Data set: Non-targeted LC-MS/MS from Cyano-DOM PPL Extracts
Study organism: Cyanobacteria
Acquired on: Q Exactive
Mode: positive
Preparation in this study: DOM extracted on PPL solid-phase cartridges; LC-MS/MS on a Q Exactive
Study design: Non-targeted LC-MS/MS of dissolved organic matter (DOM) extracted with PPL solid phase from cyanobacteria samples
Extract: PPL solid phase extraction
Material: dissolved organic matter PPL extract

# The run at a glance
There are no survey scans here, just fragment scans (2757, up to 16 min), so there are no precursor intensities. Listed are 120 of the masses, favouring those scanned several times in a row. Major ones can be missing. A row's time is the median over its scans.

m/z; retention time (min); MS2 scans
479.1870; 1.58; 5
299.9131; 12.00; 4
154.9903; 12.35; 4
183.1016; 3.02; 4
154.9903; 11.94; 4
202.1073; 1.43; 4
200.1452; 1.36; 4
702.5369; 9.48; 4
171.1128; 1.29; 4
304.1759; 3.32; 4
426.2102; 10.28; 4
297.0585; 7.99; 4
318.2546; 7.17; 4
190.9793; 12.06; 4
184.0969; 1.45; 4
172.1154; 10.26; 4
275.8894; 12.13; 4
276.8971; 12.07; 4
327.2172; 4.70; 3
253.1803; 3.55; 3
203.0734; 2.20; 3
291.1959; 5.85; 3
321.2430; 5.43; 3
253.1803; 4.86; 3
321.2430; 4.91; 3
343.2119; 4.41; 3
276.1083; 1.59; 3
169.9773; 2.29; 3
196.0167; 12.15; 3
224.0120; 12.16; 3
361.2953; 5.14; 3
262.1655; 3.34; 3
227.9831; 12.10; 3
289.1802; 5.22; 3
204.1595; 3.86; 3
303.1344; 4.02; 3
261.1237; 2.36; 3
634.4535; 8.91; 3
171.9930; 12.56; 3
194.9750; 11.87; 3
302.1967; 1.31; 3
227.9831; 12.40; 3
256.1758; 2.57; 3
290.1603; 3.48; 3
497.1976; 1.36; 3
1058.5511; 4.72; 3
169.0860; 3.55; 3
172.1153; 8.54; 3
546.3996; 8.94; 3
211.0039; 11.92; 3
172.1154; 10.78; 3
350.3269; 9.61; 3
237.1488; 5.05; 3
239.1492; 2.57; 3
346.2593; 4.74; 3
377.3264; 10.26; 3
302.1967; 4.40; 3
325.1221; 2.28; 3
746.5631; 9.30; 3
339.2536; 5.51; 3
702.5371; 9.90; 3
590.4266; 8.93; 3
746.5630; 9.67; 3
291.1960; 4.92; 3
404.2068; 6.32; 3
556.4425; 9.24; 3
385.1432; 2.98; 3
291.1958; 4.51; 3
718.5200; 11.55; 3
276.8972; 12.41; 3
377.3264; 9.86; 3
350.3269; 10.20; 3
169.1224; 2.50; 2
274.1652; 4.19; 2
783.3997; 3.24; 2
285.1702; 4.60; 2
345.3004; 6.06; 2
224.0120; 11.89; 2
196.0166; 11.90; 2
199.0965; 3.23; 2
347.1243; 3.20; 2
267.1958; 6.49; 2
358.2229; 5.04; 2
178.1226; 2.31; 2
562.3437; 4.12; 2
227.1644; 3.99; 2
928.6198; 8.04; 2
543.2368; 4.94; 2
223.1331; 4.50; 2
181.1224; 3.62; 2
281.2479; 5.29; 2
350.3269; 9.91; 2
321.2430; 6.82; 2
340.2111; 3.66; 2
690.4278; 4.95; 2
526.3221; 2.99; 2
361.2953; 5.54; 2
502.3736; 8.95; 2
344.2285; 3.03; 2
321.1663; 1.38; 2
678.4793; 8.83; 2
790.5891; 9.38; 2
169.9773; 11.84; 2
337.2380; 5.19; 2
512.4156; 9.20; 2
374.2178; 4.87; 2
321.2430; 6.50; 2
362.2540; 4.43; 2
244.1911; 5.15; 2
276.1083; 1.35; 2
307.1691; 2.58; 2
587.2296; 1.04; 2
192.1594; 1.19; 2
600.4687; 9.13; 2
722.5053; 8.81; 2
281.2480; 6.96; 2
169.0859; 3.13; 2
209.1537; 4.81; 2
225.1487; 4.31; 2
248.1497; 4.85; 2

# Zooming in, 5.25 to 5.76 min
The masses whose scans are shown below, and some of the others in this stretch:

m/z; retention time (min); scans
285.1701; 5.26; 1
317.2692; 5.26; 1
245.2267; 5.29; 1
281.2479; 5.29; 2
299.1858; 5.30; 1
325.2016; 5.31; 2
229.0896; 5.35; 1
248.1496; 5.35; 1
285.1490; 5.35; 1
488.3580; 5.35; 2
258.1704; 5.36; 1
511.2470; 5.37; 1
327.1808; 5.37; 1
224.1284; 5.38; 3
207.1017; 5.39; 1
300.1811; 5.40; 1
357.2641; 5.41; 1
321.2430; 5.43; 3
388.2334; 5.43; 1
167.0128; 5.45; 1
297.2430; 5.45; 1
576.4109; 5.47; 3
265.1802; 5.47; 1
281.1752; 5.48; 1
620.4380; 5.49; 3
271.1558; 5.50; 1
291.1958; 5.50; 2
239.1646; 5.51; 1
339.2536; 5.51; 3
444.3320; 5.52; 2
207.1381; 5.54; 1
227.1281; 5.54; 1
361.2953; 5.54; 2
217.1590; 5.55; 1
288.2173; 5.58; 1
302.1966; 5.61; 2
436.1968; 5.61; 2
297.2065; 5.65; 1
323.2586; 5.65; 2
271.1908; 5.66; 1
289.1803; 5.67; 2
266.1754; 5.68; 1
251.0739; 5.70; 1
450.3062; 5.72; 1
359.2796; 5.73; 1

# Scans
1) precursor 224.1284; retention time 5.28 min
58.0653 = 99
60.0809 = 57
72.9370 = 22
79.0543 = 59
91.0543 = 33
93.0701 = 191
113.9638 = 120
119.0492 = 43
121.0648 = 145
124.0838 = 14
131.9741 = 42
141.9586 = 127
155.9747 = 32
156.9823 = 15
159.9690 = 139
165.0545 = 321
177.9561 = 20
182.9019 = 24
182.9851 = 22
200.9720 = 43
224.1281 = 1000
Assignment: The ion is C12H18NO3+. Confidence 1.00.
Peaks: m/z 58.0653 C3H8N+; m/z 60.0809 C3H10N+; m/z 79.0543 C6H7+; m/z 91.0543 C7H7+; m/z 93.0701 C7H9+; m/z 119.0492 C8H7O+; m/z 121.0648 C8H9O+; m/z 165.0545 C9H9O3+; m/z 224.1281 C12H18NO3+ (precursor)

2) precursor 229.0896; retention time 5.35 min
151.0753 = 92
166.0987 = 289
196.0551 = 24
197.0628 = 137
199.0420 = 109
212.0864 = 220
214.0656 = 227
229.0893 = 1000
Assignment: Likely formula C11H16O3S ([M+H]+, ion C11H17O3S+). Confidence 0.96. Likely class: Benzene and substituted derivatives.
Peaks: m/z 151.0753 C9H11O2+; m/z 166.0987 C10H14O2+•; m/z 197.0628 C10H13O2S+; m/z 199.0420 C9H11O3S+; m/z 212.0864 C11H16O2S+•; m/z 214.0656 C10H14O3S+•; m/z 229.0893 C11H17O3S+ (precursor)

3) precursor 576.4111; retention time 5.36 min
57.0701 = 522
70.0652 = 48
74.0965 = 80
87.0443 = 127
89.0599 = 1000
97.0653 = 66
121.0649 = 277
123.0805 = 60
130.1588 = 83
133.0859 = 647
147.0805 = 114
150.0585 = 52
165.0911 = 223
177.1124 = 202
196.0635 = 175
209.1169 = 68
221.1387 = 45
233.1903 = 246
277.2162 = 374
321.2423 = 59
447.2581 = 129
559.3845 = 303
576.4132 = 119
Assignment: The ion is C30H58NO9+. Confidence 1.00.
Peaks: m/z 57.0701 C4H9+; m/z 87.0443 C4H7O2+; m/z 89.0599 C4H9O2+; m/z 97.0653 C6H9O+; m/z 121.0649 C8H9O+; m/z 123.0805 C8H11O+; m/z 133.0859 C6H13O3+; m/z 147.0805 C10H11O+; m/z 165.0911 C10H13O2+; m/z 177.1124 C8H17O4+; m/z 209.1169 C12H17O3+; m/z 221.1387 C10H21O5+; m/z 233.1903 C16H25O+; m/z 277.2162 C18H29O2+; m/z 447.2581 C22H39O9+; m/z 559.3845 C30H55O9+; m/z 576.4132 C30H58NO9+ (precursor)

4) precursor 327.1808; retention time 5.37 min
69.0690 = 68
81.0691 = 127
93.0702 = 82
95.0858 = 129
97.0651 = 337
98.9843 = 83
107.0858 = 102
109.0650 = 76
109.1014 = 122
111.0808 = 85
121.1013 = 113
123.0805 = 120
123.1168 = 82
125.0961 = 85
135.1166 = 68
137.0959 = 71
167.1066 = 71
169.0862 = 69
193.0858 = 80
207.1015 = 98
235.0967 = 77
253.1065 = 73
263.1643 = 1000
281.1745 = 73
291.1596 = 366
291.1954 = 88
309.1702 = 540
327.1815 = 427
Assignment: The ion is C17H27O6+. Confidence 0.99.
Peaks: m/z 69.0690 C5H9+; m/z 81.0691 C6H9+; m/z 93.0702 C7H9+; m/z 95.0858 C7H11+; m/z 97.0651 C6H9O+; m/z 107.0858 C8H11+; m/z 109.0650 C7H9O+; m/z 109.1014 C8H13+; m/z 111.0808 C7H11O+; m/z 121.1013 C9H13+; m/z 123.0805 C8H11O+; m/z 123.1168 C9H15+; m/z 125.0961 C8H13O+; m/z 135.1166 C10H15+; m/z 137.0959 C9H13O+; m/z 167.1066 C10H15O2+; m/z 169.0862 C9H13O3+; m/z 193.0858 C11H13O3+; m/z 207.1015 C12H15O3+; m/z 253.1065 C13H17O5+; m/z 263.1643 C16H23O3+; m/z 281.1745 C16H25O4+; m/z 291.1596 C17H23O4+; m/z 309.1702 C17H25O5+; m/z 327.1815 C17H27O6+ (precursor)

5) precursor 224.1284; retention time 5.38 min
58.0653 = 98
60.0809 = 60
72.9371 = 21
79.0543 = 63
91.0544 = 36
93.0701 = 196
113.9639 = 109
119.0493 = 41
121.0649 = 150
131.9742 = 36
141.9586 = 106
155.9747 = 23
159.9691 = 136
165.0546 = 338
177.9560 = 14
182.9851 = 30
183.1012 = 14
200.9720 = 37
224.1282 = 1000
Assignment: The ion is C12H18NO3+. Confidence 1.00.
Peaks: m/z 58.0653 C3H8N+; m/z 60.0809 C3H10N+; m/z 79.0543 C6H7+; m/z 91.0544 C7H7+; m/z 93.0701 C7H9+; m/z 119.0493 C8H7O+; m/z 121.0649 C8H9O+; m/z 165.0546 C9H9O3+; m/z 183.1012 C10H15O3+; m/z 224.1282 C12H18NO3+ (precursor)

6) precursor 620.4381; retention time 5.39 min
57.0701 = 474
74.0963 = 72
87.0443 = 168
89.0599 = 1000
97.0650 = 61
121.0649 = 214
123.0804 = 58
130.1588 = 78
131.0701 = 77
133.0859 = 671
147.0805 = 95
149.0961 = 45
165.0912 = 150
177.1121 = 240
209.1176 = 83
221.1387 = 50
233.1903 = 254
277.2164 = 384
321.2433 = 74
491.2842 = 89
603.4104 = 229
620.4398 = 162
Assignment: The ion is C32H62NO10+. Confidence 1.00.
Peaks: m/z 57.0701 C4H9+; m/z 87.0443 C4H7O2+; m/z 89.0599 C4H9O2+; m/z 97.0650 C6H9O+; m/z 121.0649 C8H9O+; m/z 123.0804 C8H11O+; m/z 131.0701 C6H11O3+; m/z 133.0859 C6H13O3+; m/z 147.0805 C10H11O+; m/z 149.0961 C10H13O+; m/z 165.0912 C10H13O2+; m/z 177.1121 C8H17O4+; m/z 209.1176 C12H17O3+; m/z 221.1387 C10H21O5+; m/z 233.1903 C16H25O+; m/z 277.2164 C18H29O2+; m/z 321.2433 C20H33O3+; m/z 491.2842 C24H43O10+; m/z 603.4104 C32H59O10+; m/z 620.4398 C32H62NO10+ (precursor)

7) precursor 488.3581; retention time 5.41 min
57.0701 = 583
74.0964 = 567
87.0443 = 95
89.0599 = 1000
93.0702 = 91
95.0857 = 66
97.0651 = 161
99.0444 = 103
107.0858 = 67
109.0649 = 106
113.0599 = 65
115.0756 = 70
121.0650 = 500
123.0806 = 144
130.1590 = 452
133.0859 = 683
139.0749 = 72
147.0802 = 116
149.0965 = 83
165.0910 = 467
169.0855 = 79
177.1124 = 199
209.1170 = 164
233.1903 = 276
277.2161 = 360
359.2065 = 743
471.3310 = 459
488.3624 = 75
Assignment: The ion is C26H50NO7+. Confidence 1.00. Likely class: Benzene and substituted derivatives.
Peaks: m/z 57.0701 C4H9+; m/z 87.0443 C4H7O2+; m/z 93.0702 C7H9+; m/z 95.0857 C7H11+; m/z 97.0651 C6H9O+; m/z 99.0444 C5H7O2+; m/z 107.0858 C8H11+; m/z 109.0649 C7H9O+; m/z 113.0599 C6H9O2+; m/z 115.0756 C6H11O2+; m/z 121.0650 C8H9O+; m/z 123.0806 C8H11O+; m/z 139.0749 C8H11O2+; m/z 147.0802 C10H11O+; m/z 149.0965 C10H13O+; m/z 165.0910 C10H13O2+; m/z 169.0855 C9H13O3+; m/z 209.1170 C12H17O3+; m/z 233.1903 C16H25O+; m/z 359.2065 C18H31O7+; m/z 471.3310 C26H47O7+; m/z 488.3624 C26H50NO7+ (precursor)

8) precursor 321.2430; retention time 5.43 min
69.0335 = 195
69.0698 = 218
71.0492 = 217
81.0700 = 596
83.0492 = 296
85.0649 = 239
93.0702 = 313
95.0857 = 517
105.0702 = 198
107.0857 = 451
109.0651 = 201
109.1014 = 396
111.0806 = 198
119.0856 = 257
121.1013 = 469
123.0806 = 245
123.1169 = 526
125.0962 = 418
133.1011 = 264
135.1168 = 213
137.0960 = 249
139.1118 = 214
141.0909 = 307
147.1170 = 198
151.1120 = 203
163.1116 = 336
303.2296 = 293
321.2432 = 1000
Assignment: The ion is C20H33O3+. Confidence 1.00.
Peaks: m/z 69.0335 C4H5O+; m/z 69.0698 C5H9+; m/z 71.0492 C4H7O+; m/z 81.0700 C6H9+; m/z 83.0492 C5H7O+; m/z 85.0649 C5H9O+; m/z 93.0702 C7H9+; m/z 95.0857 C7H11+; m/z 105.0702 C8H9+; m/z 107.0857 C8H11+; m/z 109.0651 C7H9O+; m/z 109.1014 C8H13+; m/z 111.0806 C7H11O+; m/z 119.0856 C9H11+; m/z 121.1013 C9H13+; m/z 123.0806 C8H11O+; m/z 123.1169 C9H15+; m/z 125.0962 C8H13O+; m/z 133.1011 C10H13+; m/z 135.1168 C10H15+; m/z 137.0960 C9H13O+; m/z 139.1118 C9H15O+; m/z 141.0909 C8H13O2+; m/z 147.1170 C11H15+; m/z 151.1120 C10H15O+; m/z 163.1116 C11H15O+; m/z 321.2432 C20H33O3+ (precursor)

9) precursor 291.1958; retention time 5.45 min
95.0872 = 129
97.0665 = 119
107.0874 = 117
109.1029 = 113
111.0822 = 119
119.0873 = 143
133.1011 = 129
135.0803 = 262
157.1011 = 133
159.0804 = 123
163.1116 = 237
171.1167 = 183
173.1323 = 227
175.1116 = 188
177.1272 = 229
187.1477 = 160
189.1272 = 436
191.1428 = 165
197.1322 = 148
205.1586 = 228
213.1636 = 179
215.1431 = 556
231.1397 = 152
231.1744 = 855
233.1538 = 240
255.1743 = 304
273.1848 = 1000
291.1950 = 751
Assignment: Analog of Medrysone (CC(=O)C1CCC2C3CC(C)C4=CC(=O)CCC4(C)C3C(O)CC12C); mass difference -54.0470, -C4H6. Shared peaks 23, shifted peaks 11. Formula C18H26O3, [M+H]+. The link is tentative.
Peaks: m/z 133.1011 C10H13+; m/z 135.0803 C9H11O+; m/z 157.1011 C12H13+; m/z 163.1116 C11H15O+; m/z 171.1167 C13H15+; m/z 173.1323 C13H17+; m/z 175.1116 C12H15O+; m/z 177.1272 C12H17O+; m/z 187.1477 C14H19+; m/z 189.1272 C13H17O+; m/z 191.1428 C13H19O+; m/z 197.1322 C15H17+; m/z 213.1636 C16H21+; m/z 215.1431 C15H19O+; m/z 231.1744 C16H23O+; m/z 255.1743 C18H23O+; m/z 273.1848 C18H25O2+; m/z 291.1950 C18H27O3+ (precursor)

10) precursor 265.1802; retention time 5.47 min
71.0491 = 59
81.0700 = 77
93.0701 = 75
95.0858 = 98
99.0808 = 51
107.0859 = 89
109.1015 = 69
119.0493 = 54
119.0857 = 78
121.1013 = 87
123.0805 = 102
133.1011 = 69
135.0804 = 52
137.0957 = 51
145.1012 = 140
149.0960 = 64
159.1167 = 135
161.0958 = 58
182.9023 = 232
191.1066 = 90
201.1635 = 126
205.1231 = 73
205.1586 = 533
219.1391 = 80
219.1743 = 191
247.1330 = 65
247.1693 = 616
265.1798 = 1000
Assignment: The ion is C16H25O3+. Confidence 1.00.
Peaks: m/z 71.0491 C4H7O+; m/z 81.0700 C6H9+; m/z 93.0701 C7H9+; m/z 95.0858 C7H11+; m/z 99.0808 C6H11O+; m/z 107.0859 C8H11+; m/z 109.1015 C8H13+; m/z 119.0493 C8H7O+; m/z 119.0857 C9H11+; m/z 121.1013 C9H13+; m/z 123.0805 C8H11O+; m/z 133.1011 C10H13+; m/z 135.0804 C9H11O+; m/z 137.0957 C9H13O+; m/z 145.1012 C11H13+; m/z 149.0960 C10H13O+; m/z 159.1167 C12H15+; m/z 161.0958 C11H13O+; m/z 191.1066 C12H15O2+; m/z 201.1635 C15H21+; m/z 205.1231 C13H17O2+; m/z 205.1586 C14H21O+; m/z 219.1391 C14H19O2+; m/z 219.1743 C15H23O+; m/z 247.1693 C16H23O2+; m/z 265.1798 C16H25O3+ (precursor)

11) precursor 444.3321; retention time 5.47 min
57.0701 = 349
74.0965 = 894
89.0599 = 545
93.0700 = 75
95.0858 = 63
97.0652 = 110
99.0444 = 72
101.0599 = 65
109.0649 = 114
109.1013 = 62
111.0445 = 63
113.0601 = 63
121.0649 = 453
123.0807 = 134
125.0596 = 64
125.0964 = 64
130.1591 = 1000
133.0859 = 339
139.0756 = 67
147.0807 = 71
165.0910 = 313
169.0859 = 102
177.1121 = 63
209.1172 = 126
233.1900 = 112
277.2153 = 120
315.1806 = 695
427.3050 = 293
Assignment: The ion is C24H46NO6+. Confidence 0.98.
Peaks: m/z 57.0701 C4H9+; m/z 93.0700 C7H9+; m/z 95.0858 C7H11+; m/z 97.0652 C6H9O+; m/z 99.0444 C5H7O2+; m/z 101.0599 C5H9O2+; m/z 109.0649 C7H9O+; m/z 109.1013 C8H13+; m/z 111.0445 C6H7O2+; m/z 113.0601 C6H9O2+; m/z 121.0649 C8H9O+; m/z 123.0807 C8H11O+; m/z 125.0596 C7H9O2+; m/z 125.0964 C8H13O+; m/z 139.0756 C8H11O2+; m/z 147.0807 C10H11O+; m/z 165.0910 C10H13O2+; m/z 169.0859 C9H13O3+; m/z 209.1172 C12H17O3+; m/z 233.1900 C16H25O+; m/z 315.1806 C16H27O6+; m/z 427.3050 C24H43O6+

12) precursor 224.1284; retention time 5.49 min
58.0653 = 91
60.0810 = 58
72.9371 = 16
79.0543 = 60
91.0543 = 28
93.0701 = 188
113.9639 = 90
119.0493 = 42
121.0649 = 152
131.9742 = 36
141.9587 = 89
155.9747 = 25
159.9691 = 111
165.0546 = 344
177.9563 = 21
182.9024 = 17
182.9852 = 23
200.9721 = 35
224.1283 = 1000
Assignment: The ion is C12H18NO3+. Confidence 1.00.
Peaks: m/z 58.0653 C3H8N+; m/z 60.0810 C3H10N+; m/z 79.0543 C6H7+; m/z 91.0543 C7H7+; m/z 93.0701 C7H9+; m/z 119.0493 C8H7O+; m/z 121.0649 C8H9O+; m/z 165.0546 C9H9O3+; m/z 224.1283 C12H18NO3+ (precursor)

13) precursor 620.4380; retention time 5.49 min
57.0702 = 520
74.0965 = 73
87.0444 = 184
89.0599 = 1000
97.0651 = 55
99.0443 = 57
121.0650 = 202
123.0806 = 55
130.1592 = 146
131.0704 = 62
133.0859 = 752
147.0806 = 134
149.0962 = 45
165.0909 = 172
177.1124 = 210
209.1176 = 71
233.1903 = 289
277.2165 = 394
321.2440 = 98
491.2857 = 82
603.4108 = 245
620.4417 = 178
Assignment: The ion is C32H62NO10+. Confidence 1.00.
Peaks: m/z 57.0702 C4H9+; m/z 87.0444 C4H7O2+; m/z 89.0599 C4H9O2+; m/z 97.0651 C6H9O+; m/z 99.0443 C5H7O2+; m/z 121.0650 C8H9O+; m/z 123.0806 C8H11O+; m/z 131.0704 C6H11O3+; m/z 133.0859 C6H13O3+; m/z 147.0806 C10H11O+; m/z 149.0962 C10H13O+; m/z 165.0909 C10H13O2+; m/z 177.1124 C8H17O4+; m/z 209.1176 C12H17O3+; m/z 233.1903 C16H25O+; m/z 277.2165 C18H29O2+; m/z 321.2440 C20H33O3+; m/z 491.2857 C24H43O10+; m/z 603.4108 C32H59O10+; m/z 620.4417 C32H62NO10+ (precursor)

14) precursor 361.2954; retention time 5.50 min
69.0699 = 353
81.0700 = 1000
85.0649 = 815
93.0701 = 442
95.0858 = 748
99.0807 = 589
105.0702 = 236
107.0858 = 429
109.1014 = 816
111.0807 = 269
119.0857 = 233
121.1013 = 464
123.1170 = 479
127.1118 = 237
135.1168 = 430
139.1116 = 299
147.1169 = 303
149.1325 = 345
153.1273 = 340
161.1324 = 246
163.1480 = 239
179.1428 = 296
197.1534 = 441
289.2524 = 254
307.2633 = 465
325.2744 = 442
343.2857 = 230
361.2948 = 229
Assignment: Likely formula C20H40O5 ([M+H]+, ion C20H41O5+). Confidence 0.94.
Peaks: m/z 69.0699 C5H9+; m/z 81.0700 C6H9+; m/z 85.0649 C5H9O+; m/z 93.0701 C7H9+; m/z 95.0858 C7H11+; m/z 99.0807 C6H11O+; m/z 105.0702 C8H9+; m/z 107.0858 C8H11+; m/z 109.1014 C8H13+; m/z 111.0807 C7H11O+; m/z 119.0857 C9H11+; m/z 121.1013 C9H13+; m/z 123.1170 C9H15+; m/z 127.1118 C8H15O+; m/z 135.1168 C10H15+; m/z 139.1116 C9H15O+; m/z 147.1169 C11H15+; m/z 149.1325 C11H17+; m/z 153.1273 C10H17O+; m/z 161.1324 C12H17+; m/z 163.1480 C12H19+; m/z 179.1428 C12H19O+; m/z 197.1534 C12H21O2+; m/z 289.2524 C20H33O+; m/z 307.2633 C20H35O2+; m/z 325.2744 C20H37O3+; m/z 343.2857 C20H39O4+; m/z 361.2948 C20H41O5+ (precursor)

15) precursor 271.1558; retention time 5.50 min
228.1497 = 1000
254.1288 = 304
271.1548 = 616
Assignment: The ion is C15H19N4O+. Possibly formed in the source. Confidence 1.00.
Peaks: m/z 228.1497 C14H18N3+; m/z 254.1288 C15H16N3O+; m/z 271.1548 C15H19N4O+ (precursor)

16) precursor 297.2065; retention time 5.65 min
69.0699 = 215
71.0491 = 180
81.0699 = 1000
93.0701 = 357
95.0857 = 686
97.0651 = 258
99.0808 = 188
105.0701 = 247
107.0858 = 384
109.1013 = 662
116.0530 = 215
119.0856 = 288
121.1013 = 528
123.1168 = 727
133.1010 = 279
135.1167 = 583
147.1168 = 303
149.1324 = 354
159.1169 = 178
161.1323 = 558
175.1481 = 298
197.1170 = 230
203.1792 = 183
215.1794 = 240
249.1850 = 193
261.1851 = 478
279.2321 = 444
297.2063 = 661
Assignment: The ion is C17H29O4+. Confidence 0.94.
Peaks: m/z 69.0699 C5H9+; m/z 71.0491 C4H7O+; m/z 81.0699 C6H9+; m/z 93.0701 C7H9+; m/z 95.0857 C7H11+; m/z 97.0651 C6H9O+; m/z 99.0808 C6H11O+; m/z 105.0701 C8H9+; m/z 107.0858 C8H11+; m/z 109.1013 C8H13+; m/z 119.0856 C9H11+; m/z 121.1013 C9H13+; m/z 123.1168 C9H15+; m/z 133.1010 C10H13+; m/z 135.1167 C10H15+; m/z 147.1168 C11H15+; m/z 149.1324 C11H17+; m/z 159.1169 C12H15+; m/z 161.1323 C12H17+; m/z 175.1481 C13H19+; m/z 197.1170 C11H17O3+; m/z 203.1792 C15H23+; m/z 215.1794 C16H23+; m/z 249.1850 C16H25O2+; m/z 261.1851 C17H25O2+; m/z 297.2063 C17H29O4+ (precursor)

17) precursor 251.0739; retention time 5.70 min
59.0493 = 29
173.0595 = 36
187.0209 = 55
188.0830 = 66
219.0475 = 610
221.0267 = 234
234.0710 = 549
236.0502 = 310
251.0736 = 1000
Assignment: Likely formula C13H14O3S ([M+H]+, ion C13H15O3S+). Confidence 0.96.
Candidates for C13H14O3S [M+H]+, with the chance of each: 41% Dichocetide B, COc1cc([S+](C)[O-])c(OC)c2ccccc12; 59% not listed
Peaks: m/z 59.0493 C3H7O+; m/z 173.0595 C11H9O2+; m/z 187.0209 C11H7OS+; m/z 188.0830 C12H12O2+•; m/z 219.0475 C12H11O2S+; m/z 221.0267 C11H9O3S+; m/z 234.0710 C13H14O2S+•; m/z 236.0502 C12H12O3S+•; m/z 251.0736 C13H15O3S+ (precursor)

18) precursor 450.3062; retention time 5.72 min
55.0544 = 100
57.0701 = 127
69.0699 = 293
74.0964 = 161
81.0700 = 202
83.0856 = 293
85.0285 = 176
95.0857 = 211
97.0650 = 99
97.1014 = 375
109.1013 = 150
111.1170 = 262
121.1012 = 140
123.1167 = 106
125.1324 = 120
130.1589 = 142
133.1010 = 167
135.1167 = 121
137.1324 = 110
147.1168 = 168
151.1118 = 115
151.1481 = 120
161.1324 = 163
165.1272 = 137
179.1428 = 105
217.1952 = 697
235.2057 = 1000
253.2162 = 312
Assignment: Likely formula C22H40O8 ([M+NH4]+, ion C22H44NO8+). Confidence 0.94.
Peaks: m/z 55.0544 C4H7+; m/z 57.0701 C4H9+; m/z 69.0699 C5H9+; m/z 81.0700 C6H9+; m/z 83.0856 C6H11+; m/z 85.0285 C4H5O2+; m/z 95.0857 C7H11+; m/z 97.0650 C6H9O+; m/z 97.1014 C7H13+; m/z 109.1013 C8H13+; m/z 111.1170 C8H15+; m/z 121.1012 C9H13+; m/z 123.1167 C9H15+; m/z 125.1324 C9H17+; m/z 133.1010 C10H13+; m/z 135.1167 C10H15+; m/z 137.1324 C10H17+; m/z 147.1168 C11H15+; m/z 151.1118 C10H15O+; m/z 151.1481 C11H19+; m/z 161.1324 C12H17+; m/z 165.1272 C11H17O+; m/z 179.1428 C12H19O+; m/z 217.1952 C16H25+; m/z 235.2057 C16H27O+; m/z 253.2162 C16H29O2+

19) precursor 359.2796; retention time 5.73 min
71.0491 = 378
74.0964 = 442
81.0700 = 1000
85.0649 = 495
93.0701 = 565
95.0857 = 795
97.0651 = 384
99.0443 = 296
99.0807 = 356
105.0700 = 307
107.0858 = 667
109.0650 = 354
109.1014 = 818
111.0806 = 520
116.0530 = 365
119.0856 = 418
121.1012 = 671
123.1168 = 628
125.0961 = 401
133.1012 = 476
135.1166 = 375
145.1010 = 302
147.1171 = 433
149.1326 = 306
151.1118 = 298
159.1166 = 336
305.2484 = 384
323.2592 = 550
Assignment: Likely formula C20H38O5 ([M+H]+, ion C20H39O5+). Confidence 0.91. Likely class: Prenol lipids.
Peaks: m/z 71.0491 C4H7O+; m/z 81.0700 C6H9+; m/z 85.0649 C5H9O+; m/z 93.0701 C7H9+; m/z 95.0857 C7H11+; m/z 97.0651 C6H9O+; m/z 99.0443 C5H7O2+; m/z 99.0807 C6H11O+; m/z 105.0700 C8H9+; m/z 107.0858 C8H11+; m/z 109.0650 C7H9O+; m/z 109.1014 C8H13+; m/z 111.0806 C7H11O+; m/z 119.0856 C9H11+; m/z 121.1012 C9H13+; m/z 123.1168 C9H15+; m/z 125.0961 C8H13O+; m/z 133.1012 C10H13+; m/z 135.1166 C10H15+; m/z 145.1010 C11H13+; m/z 147.1171 C11H15+; m/z 149.1326 C11H17+; m/z 151.1118 C10H15O+; m/z 159.1166 C12H15+; m/z 305.2484 C20H33O2+; m/z 323.2592 C20H35O3+

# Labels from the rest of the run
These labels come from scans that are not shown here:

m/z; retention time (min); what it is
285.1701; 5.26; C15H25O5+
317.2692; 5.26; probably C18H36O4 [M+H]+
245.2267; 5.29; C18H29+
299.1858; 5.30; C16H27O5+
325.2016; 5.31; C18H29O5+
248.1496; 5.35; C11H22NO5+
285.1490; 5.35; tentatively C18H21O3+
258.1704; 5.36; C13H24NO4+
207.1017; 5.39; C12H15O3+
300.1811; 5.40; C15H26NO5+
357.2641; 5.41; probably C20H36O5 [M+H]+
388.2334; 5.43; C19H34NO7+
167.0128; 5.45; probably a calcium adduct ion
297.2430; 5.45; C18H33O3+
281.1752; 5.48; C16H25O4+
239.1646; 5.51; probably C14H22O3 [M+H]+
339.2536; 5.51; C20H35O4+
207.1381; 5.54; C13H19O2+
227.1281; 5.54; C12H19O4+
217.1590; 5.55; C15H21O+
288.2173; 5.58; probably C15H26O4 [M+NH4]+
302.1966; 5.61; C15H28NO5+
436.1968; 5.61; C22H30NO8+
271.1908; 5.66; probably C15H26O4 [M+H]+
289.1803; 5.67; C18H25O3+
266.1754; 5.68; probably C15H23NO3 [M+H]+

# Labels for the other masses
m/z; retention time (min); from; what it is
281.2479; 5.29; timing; probably [M+H-2H2O]+ of the molecule that gives 317.2692 (C18H36O4)
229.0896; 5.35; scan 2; probably C11H16O3S [M+H]+
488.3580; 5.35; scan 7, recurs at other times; C26H50NO7+ (perhaps background, or a peak's tail)
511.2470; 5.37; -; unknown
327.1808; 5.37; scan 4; C17H27O6+
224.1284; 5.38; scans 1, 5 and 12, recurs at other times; C12H18NO3+ (perhaps background, or a peak's tail)
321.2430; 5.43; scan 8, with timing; probably [M+H-2H2O]+ of the molecule that gives 357.2641 (C20H36O5)
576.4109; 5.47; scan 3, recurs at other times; C30H58NO9+ (perhaps background, or a peak's tail)
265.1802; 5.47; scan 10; C16H25O3+
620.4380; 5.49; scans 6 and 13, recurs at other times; C32H62NO10+ (perhaps background, or a peak's tail)
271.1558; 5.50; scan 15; C15H19N4O+
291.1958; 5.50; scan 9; probably C18H26O3 [M+H]+
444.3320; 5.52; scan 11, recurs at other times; C24H46NO6+ (perhaps background, or a peak's tail)
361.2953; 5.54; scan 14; probably C20H40O5 [M+H]+
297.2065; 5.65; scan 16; C17H29O4+
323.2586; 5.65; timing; probably [M+H-2H2O]+ of the molecule that gives 359.2796 (C20H38O5)
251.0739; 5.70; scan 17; probably C13H14O3S [M+H]+
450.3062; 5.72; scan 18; probably C22H40O8 [M+NH4]+
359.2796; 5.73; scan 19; probably C20H38O5 [M+H]+

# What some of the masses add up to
- At 5.26 min, 2 masses probably come from one molecule, C18H36O4: 317.2692 [M+H]+ and 281.2479 [M+H-2H2O]+.
- At 5.41 min, 2 masses probably come from one molecule, C20H36O5: 357.2641 [M+H]+ and 321.2430 [M+H-2H2O]+.
- At 5.73 min, 2 masses probably come from one molecule, C20H38O5: 359.2796 [M+H]+ and 323.2586 [M+H-2H2O]+.